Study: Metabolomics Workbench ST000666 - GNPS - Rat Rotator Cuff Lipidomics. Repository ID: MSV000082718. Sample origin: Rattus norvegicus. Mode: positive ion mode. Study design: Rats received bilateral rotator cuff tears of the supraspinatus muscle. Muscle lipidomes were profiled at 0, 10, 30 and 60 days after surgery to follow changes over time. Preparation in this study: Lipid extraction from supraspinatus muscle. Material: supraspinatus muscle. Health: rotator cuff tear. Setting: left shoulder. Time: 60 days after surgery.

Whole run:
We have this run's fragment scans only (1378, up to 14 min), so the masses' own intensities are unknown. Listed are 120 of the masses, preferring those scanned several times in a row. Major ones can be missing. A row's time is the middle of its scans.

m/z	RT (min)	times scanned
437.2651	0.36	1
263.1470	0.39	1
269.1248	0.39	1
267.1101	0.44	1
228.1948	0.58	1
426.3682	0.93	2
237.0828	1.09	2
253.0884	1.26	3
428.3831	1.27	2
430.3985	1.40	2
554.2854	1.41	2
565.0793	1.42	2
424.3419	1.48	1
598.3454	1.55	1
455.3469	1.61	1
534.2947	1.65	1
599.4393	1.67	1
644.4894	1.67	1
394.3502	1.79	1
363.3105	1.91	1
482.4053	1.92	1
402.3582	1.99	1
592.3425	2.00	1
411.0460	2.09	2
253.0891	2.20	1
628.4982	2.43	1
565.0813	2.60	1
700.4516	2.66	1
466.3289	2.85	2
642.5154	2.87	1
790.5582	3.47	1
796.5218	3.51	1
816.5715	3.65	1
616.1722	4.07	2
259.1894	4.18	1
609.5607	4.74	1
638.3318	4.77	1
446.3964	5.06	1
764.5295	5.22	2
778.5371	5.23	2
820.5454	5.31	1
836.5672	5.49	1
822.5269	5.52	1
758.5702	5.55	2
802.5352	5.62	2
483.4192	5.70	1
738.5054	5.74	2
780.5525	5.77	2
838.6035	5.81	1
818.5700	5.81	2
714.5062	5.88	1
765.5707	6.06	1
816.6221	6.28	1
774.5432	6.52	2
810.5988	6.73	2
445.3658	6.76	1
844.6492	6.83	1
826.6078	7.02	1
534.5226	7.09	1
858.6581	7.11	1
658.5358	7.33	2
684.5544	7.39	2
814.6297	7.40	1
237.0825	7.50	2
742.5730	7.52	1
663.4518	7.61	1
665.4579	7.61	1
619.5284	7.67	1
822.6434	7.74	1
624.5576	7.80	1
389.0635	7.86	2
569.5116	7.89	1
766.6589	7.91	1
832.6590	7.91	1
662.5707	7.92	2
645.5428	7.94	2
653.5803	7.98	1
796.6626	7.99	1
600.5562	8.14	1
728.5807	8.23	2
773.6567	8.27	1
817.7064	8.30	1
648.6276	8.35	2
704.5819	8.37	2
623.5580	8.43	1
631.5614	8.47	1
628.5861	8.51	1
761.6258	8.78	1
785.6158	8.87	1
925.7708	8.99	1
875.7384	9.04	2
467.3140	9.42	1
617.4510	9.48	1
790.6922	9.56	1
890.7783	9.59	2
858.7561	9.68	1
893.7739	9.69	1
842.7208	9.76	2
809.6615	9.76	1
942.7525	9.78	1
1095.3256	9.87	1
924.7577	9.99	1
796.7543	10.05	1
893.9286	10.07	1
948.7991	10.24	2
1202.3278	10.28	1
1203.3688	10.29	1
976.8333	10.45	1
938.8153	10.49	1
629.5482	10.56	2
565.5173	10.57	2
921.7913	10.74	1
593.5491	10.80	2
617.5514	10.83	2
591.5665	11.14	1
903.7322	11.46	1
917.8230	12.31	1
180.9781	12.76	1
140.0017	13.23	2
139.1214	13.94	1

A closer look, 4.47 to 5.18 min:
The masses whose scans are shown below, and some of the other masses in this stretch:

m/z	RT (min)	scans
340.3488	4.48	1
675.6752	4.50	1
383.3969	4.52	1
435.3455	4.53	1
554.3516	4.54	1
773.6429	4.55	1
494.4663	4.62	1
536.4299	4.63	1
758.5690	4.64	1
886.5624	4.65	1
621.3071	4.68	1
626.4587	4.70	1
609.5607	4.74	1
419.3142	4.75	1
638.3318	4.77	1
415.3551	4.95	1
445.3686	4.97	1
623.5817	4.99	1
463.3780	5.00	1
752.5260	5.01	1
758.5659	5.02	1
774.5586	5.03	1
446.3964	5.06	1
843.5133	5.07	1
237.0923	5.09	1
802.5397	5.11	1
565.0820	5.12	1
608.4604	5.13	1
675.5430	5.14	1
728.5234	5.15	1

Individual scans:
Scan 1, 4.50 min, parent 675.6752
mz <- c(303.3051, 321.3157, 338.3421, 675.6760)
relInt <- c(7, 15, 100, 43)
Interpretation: The ion is C44H87N2O2+. Estimated probability 0.98.
Peak assignments:
- m/z 303.3051 C22H39+
- m/z 321.3157 C22H41O+
- m/z 338.3421 C22H44NO+
- m/z 675.6760 precursor

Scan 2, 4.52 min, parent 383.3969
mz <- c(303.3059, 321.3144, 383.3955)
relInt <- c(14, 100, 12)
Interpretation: Tentative composition C24H51N2O+. This scan alone may not settle the call. Some main peaks are unassigned, so the spectrum may be mixed.

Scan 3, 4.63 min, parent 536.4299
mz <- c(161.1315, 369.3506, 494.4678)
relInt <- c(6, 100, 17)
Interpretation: Tentative composition C32H58NO5+. Estimated probability 0.88. Class: Steroids and steroid derivatives.
Peak assignments:
- m/z 369.3506 C27H45+

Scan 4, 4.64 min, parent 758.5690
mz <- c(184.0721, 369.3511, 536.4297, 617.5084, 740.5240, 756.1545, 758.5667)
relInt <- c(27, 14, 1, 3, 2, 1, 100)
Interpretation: Lipid: PC 34:2 (C42H80NO8P, [M+H]+).
Peak assignments:
- m/z 369.3511 C27H45+
- m/z 536.4297 C32H58NO5+
- m/z 617.5084 C39H70O3P+
- m/z 758.5667 precursor

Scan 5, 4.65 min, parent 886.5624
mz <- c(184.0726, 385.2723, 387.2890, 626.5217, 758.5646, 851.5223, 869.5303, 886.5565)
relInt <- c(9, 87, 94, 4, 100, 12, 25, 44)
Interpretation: The ion is C50H81NO10P+. Estimated probability 0.99.
Peak assignments:
- m/z 184.0726 C5H15NO4P+
- m/z 387.2890 C25H39O3+
- m/z 851.5223 C50H76O9P+ (loss of H2O + NH3)
- m/z 869.5303 C50H78O10P+ (loss of NH3)
- m/z 886.5565 precursor

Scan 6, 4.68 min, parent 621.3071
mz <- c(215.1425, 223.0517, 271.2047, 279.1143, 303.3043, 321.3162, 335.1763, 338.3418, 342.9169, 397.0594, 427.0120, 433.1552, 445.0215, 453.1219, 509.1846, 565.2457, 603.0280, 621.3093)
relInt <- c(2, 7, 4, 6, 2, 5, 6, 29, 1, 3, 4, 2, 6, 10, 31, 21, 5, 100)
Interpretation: C33H51O7P2+; most likely C33H50O7P2 as [M+H]+. No structure assigned. Estimated probability 0.87.
Peak assignments:
- m/z 215.1425 C15H19O+
- m/z 223.0517 C11H12O3P+
- m/z 271.2047 C19H27O+
- m/z 279.1143 C15H20O3P+
- m/z 303.3043 C22H39+
- m/z 321.3162 C22H41O+
- m/z 397.0594 C17H19O7P2+
- m/z 433.1552 C19H31O7P2+
- m/z 453.1219 C21H27O7P2+
- m/z 509.1846 C25H35O7P2+
- m/z 565.2457 C29H43O7P2+ (loss of C4H8)
- m/z 621.3093 precursor

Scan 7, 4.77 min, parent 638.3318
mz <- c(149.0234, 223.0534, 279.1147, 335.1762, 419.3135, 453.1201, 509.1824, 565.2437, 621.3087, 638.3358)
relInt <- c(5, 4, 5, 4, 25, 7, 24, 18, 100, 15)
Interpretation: Elutes with scan 6, and together they fit one molecule, C33H50O7P2, as [M+H]+ there and [M+NH4]+ here. So this ion is probably C33H54NO7P2+.
Peak assignments:
- m/z 149.0234 C8H5O3+
- m/z 279.1147 C15H20O3P+
- m/z 419.3135 C26H43O4+
- m/z 453.1201 C21H27O7P2+
- m/z 509.1824 C25H35O7P2+
- m/z 621.3087 C33H51O7P2+ (loss of NH3)
- m/z 638.3358 precursor
Ranked candidates for C33H50O7P2 [M+NH4]+:
- CC(C)(C)c1ccc(OP2OCC3(CO2)COP(=O)(Oc2ccc(C(C)(C)C)cc2C(C)(C)C)OC3)c(C(C)(C)C)c1 (39%)
- none of these (61%)

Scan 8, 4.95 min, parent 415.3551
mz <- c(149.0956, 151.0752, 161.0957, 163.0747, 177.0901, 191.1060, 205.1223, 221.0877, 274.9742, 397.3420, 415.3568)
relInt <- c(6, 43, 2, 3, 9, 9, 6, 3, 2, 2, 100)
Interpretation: The ion is C28H47O2+. Estimated probability 0.99.
Peak assignments:
- m/z 149.0956 C10H13O+
- m/z 151.0752 C9H11O2+
- m/z 161.0957 C11H13O+
- m/z 163.0747 C10H11O2+
- m/z 177.0901 C11H13O2+
- m/z 191.1060 C12H15O2+
- m/z 205.1223 C13H17O2+
- m/z 415.3568 precursor

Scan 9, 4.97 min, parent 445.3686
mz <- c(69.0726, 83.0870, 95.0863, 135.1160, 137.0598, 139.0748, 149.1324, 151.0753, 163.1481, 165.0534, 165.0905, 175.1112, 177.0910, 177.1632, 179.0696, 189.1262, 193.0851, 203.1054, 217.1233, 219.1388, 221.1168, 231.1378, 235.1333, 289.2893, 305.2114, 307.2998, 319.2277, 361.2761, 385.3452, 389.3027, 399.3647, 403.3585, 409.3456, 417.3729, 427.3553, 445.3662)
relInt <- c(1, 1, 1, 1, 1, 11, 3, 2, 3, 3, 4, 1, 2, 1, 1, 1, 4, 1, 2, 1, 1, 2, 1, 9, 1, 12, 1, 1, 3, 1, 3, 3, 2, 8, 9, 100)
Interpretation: The ion is C29H49O3+. Estimated probability 0.98.
Peak assignments:
- m/z 95.0863 C7H11+
- m/z 135.1160 C10H15+
- m/z 137.0598 C8H9O2+
- m/z 139.0748 C8H11O2+
- m/z 149.1324 C11H17+
- m/z 151.0753 C9H11O2+
- m/z 163.1481 C12H19+
- m/z 165.0905 C10H13O2+
- m/z 175.1112 C12H15O+
- m/z 177.0910 C11H13O2+
- m/z 177.1632 C13H21+
- m/z 179.0696 C10H11O3+
- m/z 193.0851 C11H13O3+
- m/z 217.1233 C14H17O2+
- m/z 219.1388 C14H19O2+
- m/z 221.1168 C13H17O3+
- m/z 231.1378 C15H19O2+
- m/z 235.1333 C14H19O3+
- m/z 289.2893 C21H37+
- m/z 305.2114 C19H29O3+
- m/z 307.2998 C21H39O+
- m/z 319.2277 C20H31O3+
- m/z 361.2761 C23H37O3+ (loss of C6H12)
- m/z 385.3452 C27H45O+ (loss of C2H4O2)
- m/z 389.3027 C25H41O3+ (loss of C4H8)
- m/z 399.3647 C28H47O+ (loss of CH2O2)
- m/z 403.3585 C27H47O2+ (loss of C2H2O)
- m/z 409.3456 C29H45O+ (loss of 2 H2O)
- m/z 417.3729 C28H49O2+ (loss of CO)
- m/z 427.3553 C29H47O2+ (loss of H2O)
- m/z 445.3662 precursor

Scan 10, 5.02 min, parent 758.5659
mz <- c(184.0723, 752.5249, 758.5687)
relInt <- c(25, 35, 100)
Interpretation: PC 34:2, C42H80NO8P, [M+H]+; phosphatidylcholine by its class-specific fragments. Only the total of carbons and double bonds is known.
Peak assignments:
- m/z 184.0723 C5H15NO4P+
- m/z 758.5687 precursor

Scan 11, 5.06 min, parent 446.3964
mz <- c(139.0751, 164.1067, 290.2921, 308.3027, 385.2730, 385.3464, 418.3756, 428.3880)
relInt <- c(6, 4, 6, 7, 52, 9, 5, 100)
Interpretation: Tentative composition C29H52NO2+. This scan alone may not settle the call. Estimated probability 0.67.
Peak assignments:
- m/z 139.0751 C8H11O2+
- m/z 164.1067 C10H14NO+
- m/z 385.3464 C27H45O+ (loss of C2H7NO)
- m/z 428.3880 C29H50NO+ (loss of H2O)

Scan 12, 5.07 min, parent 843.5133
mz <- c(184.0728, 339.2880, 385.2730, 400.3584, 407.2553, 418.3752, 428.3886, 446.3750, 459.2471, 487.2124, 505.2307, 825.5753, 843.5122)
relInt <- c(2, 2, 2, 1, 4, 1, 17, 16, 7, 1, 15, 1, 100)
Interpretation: Tentative composition C46H77NaO10P+. Estimated probability 0.59.
Peak assignments:
- m/z 487.2124 C23H36O9P+
- m/z 505.2307 C25H39NaO7P+
- m/z 843.5122 precursor

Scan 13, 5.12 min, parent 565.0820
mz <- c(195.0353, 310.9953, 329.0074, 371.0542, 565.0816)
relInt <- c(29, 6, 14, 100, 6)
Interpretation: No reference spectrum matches. Formula candidates: C16H27N2O16P2+ 0.16.

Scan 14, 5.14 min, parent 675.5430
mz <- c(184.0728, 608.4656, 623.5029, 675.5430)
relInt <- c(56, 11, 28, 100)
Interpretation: sphingomyelin; SM 32:1;O2; C37H75N2O6P; [M+H]+. Only the total of carbons and double bonds is known.
Peak assignments:
- m/z 184.0728 C5H15NO4P+
- m/z 623.5029 C37H70NO4P+•
- m/z 675.5430 precursor

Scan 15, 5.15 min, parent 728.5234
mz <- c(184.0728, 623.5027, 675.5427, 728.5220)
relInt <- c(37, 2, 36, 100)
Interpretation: PC 32:3, C40H74NO8P, [M+H]+; phosphatidylcholine by its class-specific fragments. Only the total of carbons and double bonds is known.
Peak assignments:
- m/z 184.0728 C5H15NO4P+
- m/z 623.5027 C34H72O7P+
- m/z 728.5220 precursor

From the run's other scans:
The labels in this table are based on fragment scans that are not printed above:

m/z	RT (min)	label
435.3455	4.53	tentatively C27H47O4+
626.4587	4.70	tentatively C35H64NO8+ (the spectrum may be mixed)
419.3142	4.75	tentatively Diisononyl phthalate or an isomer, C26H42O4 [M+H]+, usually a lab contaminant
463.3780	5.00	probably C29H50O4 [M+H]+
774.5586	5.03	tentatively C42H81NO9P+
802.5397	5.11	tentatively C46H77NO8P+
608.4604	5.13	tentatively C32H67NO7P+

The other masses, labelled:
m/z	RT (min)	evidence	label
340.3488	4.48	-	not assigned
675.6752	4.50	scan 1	C44H87N2O2+
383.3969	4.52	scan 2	tentatively C24H51N2O+ (the spectrum may be mixed)
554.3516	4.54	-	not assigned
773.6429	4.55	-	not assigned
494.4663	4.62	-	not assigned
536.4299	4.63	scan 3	tentatively C32H58NO5+
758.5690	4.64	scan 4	PC 34:2, C42H80NO8P [M+H]+
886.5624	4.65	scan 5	C50H81NO10P+
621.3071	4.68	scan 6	probably C33H50O7P2 [M+H]+
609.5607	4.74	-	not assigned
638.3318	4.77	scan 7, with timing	probably [M+NH4]+ of the molecule that gives 621.3071 (C33H50O7P2)
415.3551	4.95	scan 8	C28H47O2+
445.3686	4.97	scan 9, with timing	probably [M+H-H2O]+ of the molecule that gives 463.3780 (C29H50O4)
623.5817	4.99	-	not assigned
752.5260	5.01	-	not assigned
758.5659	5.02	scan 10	PC 34:2, C42H80NO8P [M+H]+
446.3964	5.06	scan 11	tentatively C29H52NO2+
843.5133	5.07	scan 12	tentatively C46H77NaO10P+
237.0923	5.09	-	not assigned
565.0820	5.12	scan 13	not assigned
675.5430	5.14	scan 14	SM 32:1;O2, C37H75N2O6P [M+H]+
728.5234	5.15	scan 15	PC 32:3, C40H74NO8P [M+H]+

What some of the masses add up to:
- At 4.68 min, 2 masses probably come from one molecule, C33H50O7P2: 621.3071 [M+H]+ and 638.3318 [M+NH4]+.
- At 5.00 min, 2 masses probably come from one molecule, C29H50O4: 463.3780 [M+H]+ and 445.3686 [M+H-H2O]+.